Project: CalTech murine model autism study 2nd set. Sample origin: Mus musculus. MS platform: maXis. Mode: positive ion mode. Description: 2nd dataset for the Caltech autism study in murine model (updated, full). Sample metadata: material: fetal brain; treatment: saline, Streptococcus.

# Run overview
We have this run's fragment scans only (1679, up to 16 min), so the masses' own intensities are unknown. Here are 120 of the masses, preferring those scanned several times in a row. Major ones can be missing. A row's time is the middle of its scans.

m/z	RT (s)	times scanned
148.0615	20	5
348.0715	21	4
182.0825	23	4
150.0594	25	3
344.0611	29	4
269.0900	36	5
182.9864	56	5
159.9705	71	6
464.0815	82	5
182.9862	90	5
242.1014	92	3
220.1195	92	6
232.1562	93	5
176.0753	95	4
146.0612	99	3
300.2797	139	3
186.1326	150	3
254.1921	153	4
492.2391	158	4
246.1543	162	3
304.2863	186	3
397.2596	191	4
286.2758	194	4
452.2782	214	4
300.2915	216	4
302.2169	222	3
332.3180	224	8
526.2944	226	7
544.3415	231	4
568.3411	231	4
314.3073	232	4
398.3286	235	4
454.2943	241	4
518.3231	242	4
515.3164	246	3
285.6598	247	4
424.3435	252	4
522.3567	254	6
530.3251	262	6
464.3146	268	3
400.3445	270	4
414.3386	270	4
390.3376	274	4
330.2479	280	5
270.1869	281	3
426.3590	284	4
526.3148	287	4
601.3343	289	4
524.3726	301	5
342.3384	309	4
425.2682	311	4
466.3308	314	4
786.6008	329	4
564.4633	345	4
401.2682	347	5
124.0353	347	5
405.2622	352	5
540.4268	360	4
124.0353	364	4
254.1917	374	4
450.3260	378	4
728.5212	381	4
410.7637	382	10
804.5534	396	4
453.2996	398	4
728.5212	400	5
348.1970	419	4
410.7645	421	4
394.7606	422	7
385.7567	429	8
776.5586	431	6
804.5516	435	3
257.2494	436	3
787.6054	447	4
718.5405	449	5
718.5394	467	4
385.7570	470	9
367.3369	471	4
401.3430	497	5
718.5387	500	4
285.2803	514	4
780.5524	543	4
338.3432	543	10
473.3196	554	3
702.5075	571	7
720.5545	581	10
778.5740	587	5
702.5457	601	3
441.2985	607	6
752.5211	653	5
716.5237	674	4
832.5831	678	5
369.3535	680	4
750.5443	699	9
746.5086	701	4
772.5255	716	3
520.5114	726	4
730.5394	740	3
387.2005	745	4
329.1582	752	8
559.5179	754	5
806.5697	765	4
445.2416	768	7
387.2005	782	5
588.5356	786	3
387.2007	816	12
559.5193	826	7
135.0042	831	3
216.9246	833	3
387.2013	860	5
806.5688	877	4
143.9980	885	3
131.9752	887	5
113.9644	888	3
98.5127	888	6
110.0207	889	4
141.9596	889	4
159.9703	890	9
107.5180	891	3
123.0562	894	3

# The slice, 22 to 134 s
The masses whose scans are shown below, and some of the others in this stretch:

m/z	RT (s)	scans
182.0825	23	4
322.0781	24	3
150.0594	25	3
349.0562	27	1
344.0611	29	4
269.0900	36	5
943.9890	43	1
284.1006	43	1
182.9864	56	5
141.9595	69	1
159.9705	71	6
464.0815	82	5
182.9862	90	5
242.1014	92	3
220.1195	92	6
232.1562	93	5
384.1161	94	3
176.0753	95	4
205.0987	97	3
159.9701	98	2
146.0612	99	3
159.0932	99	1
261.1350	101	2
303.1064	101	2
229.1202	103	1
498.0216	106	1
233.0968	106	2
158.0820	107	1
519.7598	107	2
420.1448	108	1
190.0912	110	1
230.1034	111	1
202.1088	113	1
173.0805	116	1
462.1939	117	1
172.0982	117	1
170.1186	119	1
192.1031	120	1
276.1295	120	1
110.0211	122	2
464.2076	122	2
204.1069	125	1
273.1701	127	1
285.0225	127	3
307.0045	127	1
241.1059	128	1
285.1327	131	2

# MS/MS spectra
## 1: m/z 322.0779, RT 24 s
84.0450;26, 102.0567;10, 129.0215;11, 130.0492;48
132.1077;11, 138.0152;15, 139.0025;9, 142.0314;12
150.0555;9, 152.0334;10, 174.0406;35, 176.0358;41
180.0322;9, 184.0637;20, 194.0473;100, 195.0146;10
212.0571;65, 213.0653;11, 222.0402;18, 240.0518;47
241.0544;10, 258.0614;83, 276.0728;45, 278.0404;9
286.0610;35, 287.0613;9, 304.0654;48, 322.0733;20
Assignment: Likely formula C11H15NO10 ([M+H]+, ion C11H16NO10+). (p = 0.95).
Peak assignments: 84.0450 = C4H6NO+ | 102.0567 = C4H8NO2+ | 130.0492 = C5H8NO3+ | 150.0555 = C8H8NO2+ | 152.0334 = C7H6NO3+ | 174.0406 = C6H8NO5+ | 176.0358 = C9H6NO3+ | 194.0473 = C9H8NO4+ | 195.0146 = C5H7O8+ | 212.0571 = C9H10NO5+ | 222.0402 = C10H8NO5+ | 240.0518 = C10H10NO6+ | 258.0614 = C10H12NO7+ | 276.0728 = C10H14NO8+ | 304.0654 = C11H14NO9+
Ranked candidates for C11H15NO10 [M+H]+: O=C(O)CCC(NC(=O)CC(O)(CC(=O)O)C(=O)O)C(=O)O: 0.37 | O=C(O)CCC(NC(=O)C(O)(CC(=O)O)CC(=O)O)C(=O)O: 0.11 | NC(CCC(=O)O)C(=O)OC(CC(=O)O)(CC(=O)O)C(=O)O: 0.06 | none of these: 0.46

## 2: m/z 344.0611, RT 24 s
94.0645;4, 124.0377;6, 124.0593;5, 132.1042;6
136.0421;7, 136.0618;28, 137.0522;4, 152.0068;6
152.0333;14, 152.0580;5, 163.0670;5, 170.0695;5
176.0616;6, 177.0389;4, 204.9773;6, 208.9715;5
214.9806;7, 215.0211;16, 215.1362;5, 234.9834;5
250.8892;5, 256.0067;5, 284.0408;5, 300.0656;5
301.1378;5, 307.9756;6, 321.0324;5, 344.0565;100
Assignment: Likely formula C11H15NO10 ([M+Na]+, ion C11H15NNaO10+). (p = 0.93). Class: Carboxylic acids and derivatives. This ion alone may not settle the call.
Peak assignments: 124.0377 = C4H7NNaO2+ | 124.0593 = C3H10NO4+ | 136.0618 = C4H10NO4+ | 215.0211 = C8H7O7+ | 344.0565 = C11H15NNaO10+ precursor

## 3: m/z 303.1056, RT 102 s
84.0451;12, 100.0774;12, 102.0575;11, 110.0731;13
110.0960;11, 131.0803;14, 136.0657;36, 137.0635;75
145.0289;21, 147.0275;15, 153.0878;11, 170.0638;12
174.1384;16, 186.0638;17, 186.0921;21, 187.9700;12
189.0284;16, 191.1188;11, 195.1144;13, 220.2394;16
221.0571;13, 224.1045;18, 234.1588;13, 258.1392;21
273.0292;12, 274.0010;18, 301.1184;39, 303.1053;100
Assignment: Fragments with one fitting formula: 131.0803 C5H11N2O2+, 100.0774 C5H10NO+, 84.0451 C4H6NO+. Possible markers: 84.0451 (glutamate or glutamine fragment). Formula: undetermined. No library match.

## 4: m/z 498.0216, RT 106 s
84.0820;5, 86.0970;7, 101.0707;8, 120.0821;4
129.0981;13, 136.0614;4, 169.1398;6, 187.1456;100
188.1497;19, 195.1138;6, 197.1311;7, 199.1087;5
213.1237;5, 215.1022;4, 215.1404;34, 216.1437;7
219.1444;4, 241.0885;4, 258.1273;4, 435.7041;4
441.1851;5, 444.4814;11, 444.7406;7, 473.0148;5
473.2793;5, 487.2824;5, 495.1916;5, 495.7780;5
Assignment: Fragments with one fitting formula: 101.0707 C4H9N2O+, 86.0970 C5H12N+, 84.0820 C5H10N+. Formula candidates: C16H22BrKN5O4S+ 0.26. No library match.

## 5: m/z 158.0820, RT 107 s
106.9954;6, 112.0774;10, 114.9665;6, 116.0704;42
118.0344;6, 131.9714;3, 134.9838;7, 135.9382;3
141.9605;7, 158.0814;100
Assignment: Tentatively N-acetylproline, CC(=O)N1CCCC1C(=O)O (C7H11NO3, [M+H]+). (p = 0.53).
Peak assignments: 112.0774 = C6H10NO+ | 116.0704 = C5H10NO2+ | 158.0814 = C7H12NO3+ precursor
Ranked candidates for C7H11NO3 [M+H]+: N-acetylproline, CC(=O)N1CCCC1C(=O)O: 0.53 | Hydroxyethylclavam, O=C1CC2OC(CCO)CN12: 0.06 | methyl 2-acetyl-3-iminobutanoate, COC(=O)C(C(C)=N)C(C)=O: 0.03 | none of these: 0.38

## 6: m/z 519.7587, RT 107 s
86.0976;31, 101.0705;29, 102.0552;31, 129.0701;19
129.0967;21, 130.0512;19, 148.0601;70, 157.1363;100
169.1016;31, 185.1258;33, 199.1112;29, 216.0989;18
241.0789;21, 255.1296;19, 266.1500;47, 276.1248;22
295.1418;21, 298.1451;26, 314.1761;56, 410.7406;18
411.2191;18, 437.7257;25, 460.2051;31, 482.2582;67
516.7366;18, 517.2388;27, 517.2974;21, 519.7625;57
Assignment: Fragments with one fitting formula: 102.0552 C4H8NO2+, 101.0705 C4H9N2O+, 86.0976 C5H12N+. Possible markers: 86.0976 (leucine or isoleucine immonium). Formula: undetermined. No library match.

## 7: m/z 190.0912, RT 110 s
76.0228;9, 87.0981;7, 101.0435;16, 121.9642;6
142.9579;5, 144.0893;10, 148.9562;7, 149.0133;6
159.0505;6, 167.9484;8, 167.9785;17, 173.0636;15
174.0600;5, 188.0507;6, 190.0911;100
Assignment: Ion formula C8H16NO2S+; adduct and structure open. A better scan would help confirm this.

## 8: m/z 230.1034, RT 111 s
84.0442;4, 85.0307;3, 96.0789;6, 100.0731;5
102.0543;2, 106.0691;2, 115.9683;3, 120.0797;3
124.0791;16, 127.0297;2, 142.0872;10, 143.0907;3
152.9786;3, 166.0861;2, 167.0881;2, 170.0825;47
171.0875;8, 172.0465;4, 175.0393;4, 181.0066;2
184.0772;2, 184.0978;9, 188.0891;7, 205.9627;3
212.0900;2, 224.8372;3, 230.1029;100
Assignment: Tentative composition C10H16NO5+. A better scan would help confirm this. (p = 0.81).
Peak assignments: 84.0442 = C4H6NO+ | 102.0543 = C4H8NO2+ | 120.0797 = C8H10N+ | 142.0872 = C7H12NO2+ | 166.0861 = C9H12NO2+ | 170.0825 = C8H12NO3+ | 184.0978 = C9H14NO3+ | 212.0900 = C10H14NO4+ | 230.1029 = C10H16NO5+ precursor

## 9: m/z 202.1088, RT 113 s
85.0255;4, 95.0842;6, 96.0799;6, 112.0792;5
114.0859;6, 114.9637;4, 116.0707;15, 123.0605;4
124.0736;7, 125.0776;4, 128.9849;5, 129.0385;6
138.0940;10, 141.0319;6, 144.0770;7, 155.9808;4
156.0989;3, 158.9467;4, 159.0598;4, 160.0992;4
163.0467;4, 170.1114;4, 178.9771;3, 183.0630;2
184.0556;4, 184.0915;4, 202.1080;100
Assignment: Ion formula C9H16NO4+; adduct and structure open. A better scan would help confirm this.

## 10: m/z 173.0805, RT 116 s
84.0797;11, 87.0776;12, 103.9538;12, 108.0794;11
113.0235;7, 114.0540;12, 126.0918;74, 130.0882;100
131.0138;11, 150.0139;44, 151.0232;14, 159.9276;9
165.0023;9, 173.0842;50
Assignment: Formula: undetermined. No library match.

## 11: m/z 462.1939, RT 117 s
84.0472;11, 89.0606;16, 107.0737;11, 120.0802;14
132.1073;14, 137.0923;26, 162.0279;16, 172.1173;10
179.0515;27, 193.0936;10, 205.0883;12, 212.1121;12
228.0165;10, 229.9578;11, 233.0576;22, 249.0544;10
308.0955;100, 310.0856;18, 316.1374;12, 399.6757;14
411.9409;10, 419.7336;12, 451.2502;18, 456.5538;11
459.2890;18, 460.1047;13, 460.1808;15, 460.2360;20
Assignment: Likely formula C19H31N3O8S ([M+H]+, ion C19H32N3O8S+). A better scan would help confirm this. (p = 0.83).
Peak assignments: 89.0606 = C4H9O2+ | 120.0802 = C8H10N+ | 137.0923 = C4H13N2O3+ | 172.1173 = C9H18NS+ | 308.0955 = C10H18N3O6S+

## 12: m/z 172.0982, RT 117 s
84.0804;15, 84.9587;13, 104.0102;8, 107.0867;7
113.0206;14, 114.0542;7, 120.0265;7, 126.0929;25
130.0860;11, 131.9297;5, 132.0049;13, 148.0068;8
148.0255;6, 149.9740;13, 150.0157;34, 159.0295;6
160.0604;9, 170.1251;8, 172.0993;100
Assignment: Tentative composition C8H14NO3+. A better scan would help confirm this.

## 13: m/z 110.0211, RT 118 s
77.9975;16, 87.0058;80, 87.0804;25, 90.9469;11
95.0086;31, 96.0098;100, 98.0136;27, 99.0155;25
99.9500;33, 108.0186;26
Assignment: Likely inorganic or metal-containing ion. A better scan would help confirm this. (p = 0.90)

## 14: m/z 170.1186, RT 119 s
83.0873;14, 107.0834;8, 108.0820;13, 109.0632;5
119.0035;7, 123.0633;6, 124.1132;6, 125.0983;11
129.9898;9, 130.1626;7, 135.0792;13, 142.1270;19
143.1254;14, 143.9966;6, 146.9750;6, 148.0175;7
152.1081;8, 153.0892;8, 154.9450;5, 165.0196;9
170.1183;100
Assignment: Tentative composition C9H16NO2+.

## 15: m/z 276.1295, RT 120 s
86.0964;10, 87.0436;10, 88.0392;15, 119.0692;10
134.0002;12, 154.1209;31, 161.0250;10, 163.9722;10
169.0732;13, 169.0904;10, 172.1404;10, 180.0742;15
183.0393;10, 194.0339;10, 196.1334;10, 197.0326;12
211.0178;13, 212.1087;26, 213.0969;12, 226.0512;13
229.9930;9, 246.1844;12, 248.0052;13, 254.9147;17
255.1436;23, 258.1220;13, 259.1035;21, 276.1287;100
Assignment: Precursor loses NH3 to 259.1035. Fragments with one fitting formula: 119.0692 C5H11O3+, 88.0392 C3H6NO2+, 87.0436 C4H7O2+, 86.0964 C5H12N+. Possible markers: 86.0964 (leucine or isoleucine immonium). Formula: undetermined. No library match.

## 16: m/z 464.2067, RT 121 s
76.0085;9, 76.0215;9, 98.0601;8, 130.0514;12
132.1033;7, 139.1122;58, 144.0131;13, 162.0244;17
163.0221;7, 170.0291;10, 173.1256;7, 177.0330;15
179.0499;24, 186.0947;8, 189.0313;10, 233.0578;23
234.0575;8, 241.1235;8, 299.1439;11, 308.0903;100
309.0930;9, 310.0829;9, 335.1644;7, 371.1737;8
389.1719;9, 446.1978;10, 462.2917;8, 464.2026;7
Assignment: Likely formula C19H33N3O8S ([M+H]+, ion C19H34N3O8S+). (p = 0.83).
Peak assignments: 76.0215 = C2H6NS+ | 98.0601 = C5H8NO+ | 130.0514 = C5H8NO3+ | 132.1033 = C6H14NO2+ | 139.1122 = C9H15O+ | 163.0221 = C9H7OS+ | 186.0947 = C9H16NOS+ | 308.0903 = C10H18N3O6S+ | 335.1644 = C14H27N2O5S+ | 389.1719 = C17H29N2O6S+ | 446.1978 = C19H32N3O7S+ | 464.2026 = C19H34N3O8S+ precursor
Ranked candidates for C19H33N3O8S [M+H]+: GSHNA, CCCCCC1OC(O)CC1SCC(NC(=O)CCC(N)C(=O)O)C(=O)NCC(=O)O: 0.21 | 4-hydroxynonenal glutathione, CCCCCC(O)C(CC=O)SCC(NC(=O)CCC(N)C(=O)O)C(=O)NCC(=O)O: 0.16 | none of these: 0.63

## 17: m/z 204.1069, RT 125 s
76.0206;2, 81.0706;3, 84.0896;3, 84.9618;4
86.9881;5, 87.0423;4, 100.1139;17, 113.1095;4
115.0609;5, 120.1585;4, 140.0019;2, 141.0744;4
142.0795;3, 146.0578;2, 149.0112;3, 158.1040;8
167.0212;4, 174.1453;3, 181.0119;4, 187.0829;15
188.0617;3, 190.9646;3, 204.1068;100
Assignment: Ion formula C9H18NO2S+; adduct and structure open. A better scan would help confirm this.

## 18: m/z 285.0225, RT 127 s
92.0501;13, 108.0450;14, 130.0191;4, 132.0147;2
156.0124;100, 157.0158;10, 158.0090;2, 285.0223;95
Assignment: Tentatively Sulfachloropyridazine, Nc1ccc(S(=O)(=O)Nc2ccc(Cl)nn2)cc1 (C10H9ClN4O2S, [M+H]+). (p = 0.65).
Peak assignments: 92.0501 = C6H6N+ | 108.0450 = C6H6NO+ | 156.0124 = C6H6NO2S+ | 285.0223 = C10H10ClN4O2S+ precursor
Ranked candidates for C10H9ClN4O2S [M+H]+: Sulfachloropyridazine, Nc1ccc(S(=O)(=O)Nc2ccc(Cl)nn2)cc1: 0.65 | Sulfaclozine, Nc1ccc(S(=O)(=O)Nc2cncc(Cl)n2)cc1: 0.04 | none of these: 0.31

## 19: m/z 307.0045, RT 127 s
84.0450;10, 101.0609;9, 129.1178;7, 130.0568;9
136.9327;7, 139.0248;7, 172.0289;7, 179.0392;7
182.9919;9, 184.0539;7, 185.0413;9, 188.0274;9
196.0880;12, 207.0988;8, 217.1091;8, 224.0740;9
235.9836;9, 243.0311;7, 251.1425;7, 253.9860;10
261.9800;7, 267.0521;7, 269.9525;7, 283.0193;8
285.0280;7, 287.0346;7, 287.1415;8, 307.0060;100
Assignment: Appears at about the same time as scan 18, and together they fit one molecule, C10H9ClN4O2S, as [M+H]+ there and [M+Na]+ here. So this ion is probably C10H9ClN4NaO2S+.

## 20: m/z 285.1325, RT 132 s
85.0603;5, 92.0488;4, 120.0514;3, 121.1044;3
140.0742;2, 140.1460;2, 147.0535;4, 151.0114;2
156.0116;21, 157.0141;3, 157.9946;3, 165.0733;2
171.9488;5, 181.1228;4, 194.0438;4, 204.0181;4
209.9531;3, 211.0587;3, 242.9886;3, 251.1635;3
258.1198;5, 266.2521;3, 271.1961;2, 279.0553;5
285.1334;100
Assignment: Tentative composition C12H22NaO6+. This ion alone may not settle the call.

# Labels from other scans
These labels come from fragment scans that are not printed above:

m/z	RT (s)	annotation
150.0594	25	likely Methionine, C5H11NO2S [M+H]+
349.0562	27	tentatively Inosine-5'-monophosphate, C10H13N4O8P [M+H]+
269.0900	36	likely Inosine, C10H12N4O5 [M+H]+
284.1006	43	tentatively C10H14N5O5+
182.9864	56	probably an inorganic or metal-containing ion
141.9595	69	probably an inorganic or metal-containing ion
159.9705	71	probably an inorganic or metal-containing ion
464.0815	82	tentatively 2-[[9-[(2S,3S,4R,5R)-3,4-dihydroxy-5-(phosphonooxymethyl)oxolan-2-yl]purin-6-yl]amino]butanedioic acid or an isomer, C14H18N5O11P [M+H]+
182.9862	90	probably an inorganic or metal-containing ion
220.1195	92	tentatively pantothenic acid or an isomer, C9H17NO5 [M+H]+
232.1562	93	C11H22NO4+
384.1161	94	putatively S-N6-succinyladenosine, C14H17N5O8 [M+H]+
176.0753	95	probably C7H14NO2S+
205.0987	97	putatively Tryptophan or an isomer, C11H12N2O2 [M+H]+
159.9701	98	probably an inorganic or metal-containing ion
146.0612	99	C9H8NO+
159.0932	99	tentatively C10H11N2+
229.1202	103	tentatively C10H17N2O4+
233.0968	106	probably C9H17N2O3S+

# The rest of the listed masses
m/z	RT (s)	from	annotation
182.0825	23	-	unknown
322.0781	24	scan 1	probably C11H15NO10 [M+H]+
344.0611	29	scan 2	probably C11H15NO10 [M+Na]+
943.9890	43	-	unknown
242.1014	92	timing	probably [M+Na]+ of the molecule that gives 220.1195 (tentatively pantothenic acid or an isomer)
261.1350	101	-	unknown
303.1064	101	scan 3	unknown
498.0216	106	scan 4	unknown
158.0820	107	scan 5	tentatively N-acetylproline, C7H11NO3 [M+H]+
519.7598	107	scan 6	unknown
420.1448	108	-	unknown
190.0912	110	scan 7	probably C8H16NO2S+
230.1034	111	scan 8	tentatively C10H16NO5+
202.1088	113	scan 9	probably C9H16NO4+
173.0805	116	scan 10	unknown
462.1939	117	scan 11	probably C19H31N3O8S [M+H]+
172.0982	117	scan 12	tentatively C8H14NO3+
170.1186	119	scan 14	tentatively C9H16NO2+
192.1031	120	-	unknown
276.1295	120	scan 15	unknown
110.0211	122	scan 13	probably an inorganic or metal-containing ion
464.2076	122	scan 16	probably C19H33N3O8S [M+H]+
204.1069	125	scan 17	probably C9H18NO2S+
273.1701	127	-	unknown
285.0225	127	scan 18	tentatively Sulfachloropyridazine, C10H9ClN4O2S [M+H]+, often an added standard
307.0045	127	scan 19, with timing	probably [M+Na]+ of the molecule that gives 285.0225 (tentatively Sulfachloropyridazine), often an added standard
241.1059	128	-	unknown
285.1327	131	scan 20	tentatively C12H22NaO6+

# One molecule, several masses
- At 92 s, 2 masses probably come from one molecule, tentatively pantothenic acid or an isomer (C9H17NO5): 220.1195 [M+H]+ and 242.1014 [M+Na]+.
- At 127 s, 2 masses probably come from one molecule, tentatively Sulfachloropyridazine (C10H9ClN4O2S), often an added standard: 285.0225 [M+H]+ and 307.0045 [M+Na]+.